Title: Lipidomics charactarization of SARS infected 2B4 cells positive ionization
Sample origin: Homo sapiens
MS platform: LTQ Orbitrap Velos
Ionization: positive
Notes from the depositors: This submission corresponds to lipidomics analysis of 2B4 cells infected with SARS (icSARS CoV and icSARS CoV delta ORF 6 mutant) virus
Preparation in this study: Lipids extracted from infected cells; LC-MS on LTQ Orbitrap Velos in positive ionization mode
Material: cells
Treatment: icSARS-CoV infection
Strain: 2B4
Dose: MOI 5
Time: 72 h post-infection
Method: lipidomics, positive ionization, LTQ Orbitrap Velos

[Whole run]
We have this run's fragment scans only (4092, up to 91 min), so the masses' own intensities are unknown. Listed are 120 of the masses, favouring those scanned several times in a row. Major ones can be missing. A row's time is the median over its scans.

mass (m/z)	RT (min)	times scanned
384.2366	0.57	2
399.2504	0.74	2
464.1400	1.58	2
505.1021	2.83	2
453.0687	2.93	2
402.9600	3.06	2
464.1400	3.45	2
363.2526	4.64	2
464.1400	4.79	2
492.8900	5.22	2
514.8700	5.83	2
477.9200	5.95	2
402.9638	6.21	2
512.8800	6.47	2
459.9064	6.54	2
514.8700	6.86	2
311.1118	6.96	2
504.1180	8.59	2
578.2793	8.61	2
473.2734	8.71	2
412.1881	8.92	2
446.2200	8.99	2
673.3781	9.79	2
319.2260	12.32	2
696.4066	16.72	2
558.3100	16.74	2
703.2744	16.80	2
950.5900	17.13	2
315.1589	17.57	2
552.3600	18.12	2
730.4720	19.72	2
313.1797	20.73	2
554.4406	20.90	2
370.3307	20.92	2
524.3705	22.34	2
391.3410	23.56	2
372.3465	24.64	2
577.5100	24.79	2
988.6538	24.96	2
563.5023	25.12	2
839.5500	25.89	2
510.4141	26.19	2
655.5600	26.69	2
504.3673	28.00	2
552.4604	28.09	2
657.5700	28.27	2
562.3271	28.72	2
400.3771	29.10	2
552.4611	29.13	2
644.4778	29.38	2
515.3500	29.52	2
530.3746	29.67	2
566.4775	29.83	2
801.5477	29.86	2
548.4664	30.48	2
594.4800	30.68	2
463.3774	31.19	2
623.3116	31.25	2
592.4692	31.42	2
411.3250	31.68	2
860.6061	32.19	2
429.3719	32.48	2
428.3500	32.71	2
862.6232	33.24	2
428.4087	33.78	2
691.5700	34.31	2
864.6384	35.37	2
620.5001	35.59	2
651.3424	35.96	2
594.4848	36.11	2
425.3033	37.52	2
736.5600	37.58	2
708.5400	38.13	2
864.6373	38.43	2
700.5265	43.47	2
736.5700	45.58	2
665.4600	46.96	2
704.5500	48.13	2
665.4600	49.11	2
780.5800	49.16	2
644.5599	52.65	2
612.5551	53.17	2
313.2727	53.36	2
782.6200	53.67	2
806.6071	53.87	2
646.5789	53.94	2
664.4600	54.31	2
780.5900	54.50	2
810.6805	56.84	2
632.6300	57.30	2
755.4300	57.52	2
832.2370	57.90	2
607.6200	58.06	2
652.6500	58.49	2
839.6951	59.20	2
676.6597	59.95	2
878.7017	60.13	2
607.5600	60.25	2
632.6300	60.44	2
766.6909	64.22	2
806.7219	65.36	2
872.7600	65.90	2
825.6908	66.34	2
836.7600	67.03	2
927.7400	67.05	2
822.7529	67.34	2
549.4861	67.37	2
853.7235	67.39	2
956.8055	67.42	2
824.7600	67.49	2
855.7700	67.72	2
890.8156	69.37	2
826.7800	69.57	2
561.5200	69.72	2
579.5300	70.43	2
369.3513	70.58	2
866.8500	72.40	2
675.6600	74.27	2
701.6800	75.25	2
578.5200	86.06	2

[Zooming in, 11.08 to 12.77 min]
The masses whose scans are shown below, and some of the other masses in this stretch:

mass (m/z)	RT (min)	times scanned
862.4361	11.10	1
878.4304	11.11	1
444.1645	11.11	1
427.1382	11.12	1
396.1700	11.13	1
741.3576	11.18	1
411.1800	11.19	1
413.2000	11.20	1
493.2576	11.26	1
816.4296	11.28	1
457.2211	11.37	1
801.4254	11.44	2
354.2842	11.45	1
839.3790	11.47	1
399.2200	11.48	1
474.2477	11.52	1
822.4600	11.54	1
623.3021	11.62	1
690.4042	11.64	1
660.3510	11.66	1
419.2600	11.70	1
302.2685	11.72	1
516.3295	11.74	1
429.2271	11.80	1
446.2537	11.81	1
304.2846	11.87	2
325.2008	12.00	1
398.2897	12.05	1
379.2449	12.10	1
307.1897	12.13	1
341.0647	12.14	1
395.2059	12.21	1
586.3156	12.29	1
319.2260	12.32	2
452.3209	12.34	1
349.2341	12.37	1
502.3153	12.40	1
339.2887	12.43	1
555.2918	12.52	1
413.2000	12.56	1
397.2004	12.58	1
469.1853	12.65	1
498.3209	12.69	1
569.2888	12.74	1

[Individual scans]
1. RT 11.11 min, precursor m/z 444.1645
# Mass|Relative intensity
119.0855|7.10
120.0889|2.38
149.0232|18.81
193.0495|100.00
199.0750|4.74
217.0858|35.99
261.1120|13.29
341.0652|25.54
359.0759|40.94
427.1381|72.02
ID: Ion C23H26NO8+, likely [M+NH4]+ of C23H22O8; structure open. Confidence 0.99.
Structure candidates for C23H22O8 [M+NH4]+, most likely first:
- O=C1OCCCCCOC(=O)c2ccc(cc2)C(=O)OCCOC(=O)c2ccc1cc2 (in silico) (0.10)
- CC1(C)COC(=O)c2ccc(cc2)C(=O)OCCOC(=O)c2ccc(cc2)C(=O)OC1 (in silico) (0.07)
- other (0.83)
Peak assignments:
- 427.1381: C23H23O8+ (loss of NH3)
- 359.0759: C18H15O8+ (loss of C5H11N)
- 341.0652: C18H13O7+
- 261.1120: C15H17O4+
- 217.0858: C13H13O3+
- 199.0750: C13H11O2+
- 193.0495: C10H9O4+
- 149.0232: C8H5O3+
- 119.0855: C9H11+

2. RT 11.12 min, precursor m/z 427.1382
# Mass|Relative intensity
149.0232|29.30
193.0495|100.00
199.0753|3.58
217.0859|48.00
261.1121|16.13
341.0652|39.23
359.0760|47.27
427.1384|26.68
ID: Appears at about the same time as scan 1, and the two masses fit one molecule, C23H22O8, as [M+NH4]+ there and [M+H]+ here. The ion is then C23H23O8+.
Peak assignments:
- 427.1384: C23H23O8+ precursor
- 359.0760: C18H15O8+ (loss of C5H8)
- 341.0652: C18H13O7+ (loss of C5H10O)
- 261.1121: C15H17O4+
- 217.0859: C13H13O3+
- 193.0495: C10H9O4+
- 149.0232: C8H5O3+

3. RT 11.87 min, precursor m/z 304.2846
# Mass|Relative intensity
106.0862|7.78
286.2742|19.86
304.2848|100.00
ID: The ion is C17H38NO3+. Confidence 0.98.
Peak assignments:
- 304.2848: C17H38NO3+ precursor
- 286.2742: C17H36NO2+ (loss of H2O)
- 106.0862: C4H12NO2+

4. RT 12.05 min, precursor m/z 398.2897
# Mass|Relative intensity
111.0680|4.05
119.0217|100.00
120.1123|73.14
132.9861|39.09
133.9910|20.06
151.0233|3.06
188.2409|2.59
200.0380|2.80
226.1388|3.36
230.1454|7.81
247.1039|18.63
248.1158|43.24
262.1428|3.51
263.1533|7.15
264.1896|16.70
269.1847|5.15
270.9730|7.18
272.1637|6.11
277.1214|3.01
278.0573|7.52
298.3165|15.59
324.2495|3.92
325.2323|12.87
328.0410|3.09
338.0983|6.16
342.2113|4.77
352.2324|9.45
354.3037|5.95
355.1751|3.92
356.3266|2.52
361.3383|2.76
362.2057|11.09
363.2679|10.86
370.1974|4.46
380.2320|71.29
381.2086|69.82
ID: Ion formula probably C22H40NO5+. A better scan would help confirm this. Some main peaks are unassigned, so the spectrum may be mixed.

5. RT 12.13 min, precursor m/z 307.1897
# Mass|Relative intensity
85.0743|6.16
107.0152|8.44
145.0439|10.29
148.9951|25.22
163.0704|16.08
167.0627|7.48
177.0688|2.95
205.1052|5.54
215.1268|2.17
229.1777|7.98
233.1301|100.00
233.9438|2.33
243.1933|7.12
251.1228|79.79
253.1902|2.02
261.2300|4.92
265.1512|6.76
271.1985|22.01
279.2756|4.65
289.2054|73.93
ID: The ion is C18H27O4+. A better scan would help confirm this. Some main peaks are unassigned, so the spectrum may be mixed.

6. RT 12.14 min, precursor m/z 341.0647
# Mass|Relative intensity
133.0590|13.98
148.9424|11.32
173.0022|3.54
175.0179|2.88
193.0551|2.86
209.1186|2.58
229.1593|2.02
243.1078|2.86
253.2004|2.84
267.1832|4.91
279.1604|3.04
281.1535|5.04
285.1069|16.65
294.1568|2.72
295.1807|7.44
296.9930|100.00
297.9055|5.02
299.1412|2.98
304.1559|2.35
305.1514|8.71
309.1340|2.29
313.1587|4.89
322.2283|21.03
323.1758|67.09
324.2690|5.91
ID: The ion is C18H13O7+. A better scan would help confirm this. Some main peaks are unassigned, so the spectrum may be mixed.

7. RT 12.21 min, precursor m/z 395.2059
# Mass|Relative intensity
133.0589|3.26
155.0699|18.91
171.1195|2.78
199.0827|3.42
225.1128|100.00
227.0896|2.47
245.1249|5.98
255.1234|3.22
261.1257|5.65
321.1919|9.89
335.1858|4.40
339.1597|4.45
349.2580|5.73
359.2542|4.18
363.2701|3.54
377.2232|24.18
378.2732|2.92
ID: Ion formula probably C21H31O7+. Confidence 0.57.
Peak assignments:
- 335.1858: C19H27O5+ (loss of C2H4O2)
- 225.1128: C12H17O4+
- 155.0699: C8H11O3+

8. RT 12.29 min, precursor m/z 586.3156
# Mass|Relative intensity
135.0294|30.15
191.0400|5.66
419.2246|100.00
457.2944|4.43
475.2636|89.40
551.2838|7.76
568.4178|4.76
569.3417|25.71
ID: Ion formula probably C36H44NO6+. A better scan would help confirm this. Confidence 0.69.
Peak assignments:
- 475.2636: C34H35O2+
- 419.2246: C30H29NO+•
- 135.0294: C4H7O5+

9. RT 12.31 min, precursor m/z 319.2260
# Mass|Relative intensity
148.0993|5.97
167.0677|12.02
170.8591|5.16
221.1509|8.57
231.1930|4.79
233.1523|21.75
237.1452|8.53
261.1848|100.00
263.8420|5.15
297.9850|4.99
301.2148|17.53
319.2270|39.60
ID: Ion C20H31O3+, likely [M+H]+ of C20H30O3; structure open. Confidence 0.96.
Structure candidates for C20H30O3 [M+H]+, most likely first:
- Oxymesterone, CC12CCC(=O)C(O)=C1CCC1C2CCC2(C)C1CCC2(C)O (0.50)
- CC1(C)OCC2(C)C(CCC3(C)C4=CC(=O)CCC4CCC32)O1 (0.14)
- CC1(C)OCCC2(C)C(CCC3(C)C4=C(CCC32)C(=O)CC4)O1 (0.03)
- other (0.33)
Peak assignments:
- 319.2270: C20H31O3+ precursor
- 301.2148: C20H29O2+ (loss of H2O)
- 261.1848: C17H25O2+ (loss of C3H6O)

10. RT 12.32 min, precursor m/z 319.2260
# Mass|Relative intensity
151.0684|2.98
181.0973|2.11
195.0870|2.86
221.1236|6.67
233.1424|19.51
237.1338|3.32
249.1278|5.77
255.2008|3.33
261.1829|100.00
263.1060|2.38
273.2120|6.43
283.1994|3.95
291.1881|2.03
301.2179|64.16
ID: Ion formula probably C20H31O3+.

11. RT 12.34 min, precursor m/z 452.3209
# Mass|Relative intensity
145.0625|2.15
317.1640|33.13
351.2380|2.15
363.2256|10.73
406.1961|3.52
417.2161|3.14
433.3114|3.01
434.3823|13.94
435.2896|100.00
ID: The ion is C22H46NO8+. A better scan would help confirm this.

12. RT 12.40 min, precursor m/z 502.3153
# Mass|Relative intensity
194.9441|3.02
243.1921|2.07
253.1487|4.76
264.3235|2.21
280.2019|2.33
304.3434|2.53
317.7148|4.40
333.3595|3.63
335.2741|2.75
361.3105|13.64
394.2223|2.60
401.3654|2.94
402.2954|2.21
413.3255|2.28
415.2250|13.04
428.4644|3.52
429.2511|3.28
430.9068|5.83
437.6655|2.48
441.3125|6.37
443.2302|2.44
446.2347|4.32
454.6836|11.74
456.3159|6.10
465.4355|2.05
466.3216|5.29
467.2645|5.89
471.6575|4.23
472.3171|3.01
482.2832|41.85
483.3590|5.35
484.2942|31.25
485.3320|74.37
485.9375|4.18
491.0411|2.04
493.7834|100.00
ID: Ion formula probably C29H44NO6+. A better scan would help confirm this. Some main peaks are unassigned, so the spectrum may be mixed.

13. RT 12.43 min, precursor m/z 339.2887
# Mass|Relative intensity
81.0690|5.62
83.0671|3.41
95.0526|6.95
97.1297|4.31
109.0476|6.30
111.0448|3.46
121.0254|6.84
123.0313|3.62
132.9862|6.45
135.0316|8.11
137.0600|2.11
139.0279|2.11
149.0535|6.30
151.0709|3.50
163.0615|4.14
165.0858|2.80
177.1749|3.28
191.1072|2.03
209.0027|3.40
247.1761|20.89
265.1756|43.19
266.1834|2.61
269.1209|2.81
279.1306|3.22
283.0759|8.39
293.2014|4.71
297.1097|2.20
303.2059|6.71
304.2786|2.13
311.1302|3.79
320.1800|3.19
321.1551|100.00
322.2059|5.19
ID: The ion is C21H39O3+. A better scan would help confirm this. Some main peaks are unassigned, so the spectrum may be mixed.

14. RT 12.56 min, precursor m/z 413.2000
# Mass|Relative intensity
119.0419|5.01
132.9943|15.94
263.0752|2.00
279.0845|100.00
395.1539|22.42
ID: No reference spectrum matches. Tentative formulas, best first: C22H29N4O2S+ 0.10.

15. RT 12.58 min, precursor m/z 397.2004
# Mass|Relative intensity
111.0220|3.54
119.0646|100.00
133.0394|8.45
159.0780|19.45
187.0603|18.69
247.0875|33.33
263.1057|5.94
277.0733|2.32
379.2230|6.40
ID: Ion formula probably C24H29O5+. A better scan would help confirm this. Some main peaks are unassigned, so the spectrum may be mixed.

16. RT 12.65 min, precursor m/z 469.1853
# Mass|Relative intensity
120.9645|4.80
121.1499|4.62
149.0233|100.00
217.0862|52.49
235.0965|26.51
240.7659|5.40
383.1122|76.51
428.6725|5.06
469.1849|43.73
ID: Ion formula probably C26H29O8+. Confidence 0.58.
Peak assignments:
- 469.1849: C26H29O8+ precursor
- 383.1122: C21H19O7+ (loss of C5H10O)
- 235.0965: C13H15O4+
- 217.0862: C13H13O3+
- 149.0233: C8H5O3+

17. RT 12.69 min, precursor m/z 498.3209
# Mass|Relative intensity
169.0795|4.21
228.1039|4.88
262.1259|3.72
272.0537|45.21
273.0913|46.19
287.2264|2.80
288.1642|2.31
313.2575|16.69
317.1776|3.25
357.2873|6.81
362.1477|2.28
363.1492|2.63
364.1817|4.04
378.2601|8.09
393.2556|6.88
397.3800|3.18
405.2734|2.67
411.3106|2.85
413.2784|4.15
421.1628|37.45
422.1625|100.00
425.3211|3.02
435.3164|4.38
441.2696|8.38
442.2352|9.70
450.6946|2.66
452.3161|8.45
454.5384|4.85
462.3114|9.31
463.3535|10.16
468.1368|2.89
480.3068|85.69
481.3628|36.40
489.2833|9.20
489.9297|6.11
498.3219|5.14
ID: Ion formula probably C30H44NO5+. Some main peaks are unassigned, so the spectrum may be mixed.

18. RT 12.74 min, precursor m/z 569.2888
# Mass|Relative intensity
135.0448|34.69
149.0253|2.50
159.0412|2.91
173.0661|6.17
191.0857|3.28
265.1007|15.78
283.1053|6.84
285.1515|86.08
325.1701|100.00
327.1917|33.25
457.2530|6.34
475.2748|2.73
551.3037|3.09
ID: Ion formula probably C36H41O6+. A better scan would help confirm this. Some main peaks are unassigned, so the spectrum may be mixed.

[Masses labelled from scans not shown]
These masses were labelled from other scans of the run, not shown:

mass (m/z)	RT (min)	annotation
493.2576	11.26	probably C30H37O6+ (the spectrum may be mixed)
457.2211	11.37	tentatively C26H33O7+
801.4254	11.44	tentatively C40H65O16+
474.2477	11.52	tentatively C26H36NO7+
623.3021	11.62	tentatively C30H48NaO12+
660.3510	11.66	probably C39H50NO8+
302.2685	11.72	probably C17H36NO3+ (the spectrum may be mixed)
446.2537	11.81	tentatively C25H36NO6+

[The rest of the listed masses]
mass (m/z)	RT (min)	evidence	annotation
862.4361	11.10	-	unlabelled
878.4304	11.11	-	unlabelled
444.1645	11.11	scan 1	probably C23H22O8 [M+NH4]+
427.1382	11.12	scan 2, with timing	probably [M+H]+ of the molecule that gives 444.1645 (C23H22O8)
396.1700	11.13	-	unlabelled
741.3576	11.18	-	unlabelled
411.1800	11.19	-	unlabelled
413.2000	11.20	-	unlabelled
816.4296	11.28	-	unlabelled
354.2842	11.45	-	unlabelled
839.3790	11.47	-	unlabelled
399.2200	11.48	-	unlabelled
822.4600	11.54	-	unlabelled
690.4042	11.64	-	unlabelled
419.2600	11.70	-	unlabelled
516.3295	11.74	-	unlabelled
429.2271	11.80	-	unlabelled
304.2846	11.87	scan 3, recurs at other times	C17H38NO3+ (perhaps background, or a peak's tail)
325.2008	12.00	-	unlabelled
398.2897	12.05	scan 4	tentatively C22H40NO5+ (the spectrum may be mixed)
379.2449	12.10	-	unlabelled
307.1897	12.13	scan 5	probably C18H27O4+ (the spectrum may be mixed)
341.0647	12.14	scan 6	probably C18H13O7+ (the spectrum may be mixed)
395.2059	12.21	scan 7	tentatively C21H31O7+
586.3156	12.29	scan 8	tentatively C36H44NO6+
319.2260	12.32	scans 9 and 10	probably C20H30O3 [M+H]+
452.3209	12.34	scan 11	probably C22H46NO8+
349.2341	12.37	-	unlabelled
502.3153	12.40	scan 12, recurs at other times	tentatively C29H44NO6+ (the spectrum may be mixed) (perhaps background, or a peak's tail)
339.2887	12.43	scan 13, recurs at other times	probably C21H39O3+ (the spectrum may be mixed) (perhaps background, or a peak's tail)
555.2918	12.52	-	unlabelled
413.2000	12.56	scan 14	unlabelled
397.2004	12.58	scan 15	tentatively C24H29O5+ (the spectrum may be mixed)
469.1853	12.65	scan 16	tentatively C26H29O8+
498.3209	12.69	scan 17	tentatively C30H44NO5+ (the spectrum may be mixed)
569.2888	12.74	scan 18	tentatively C36H41O6+ (the spectrum may be mixed)

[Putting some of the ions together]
- At 11.11 min, 2 masses probably come from one molecule, C23H22O8: 444.1645 [M+NH4]+ and 427.1382 [M+H]+.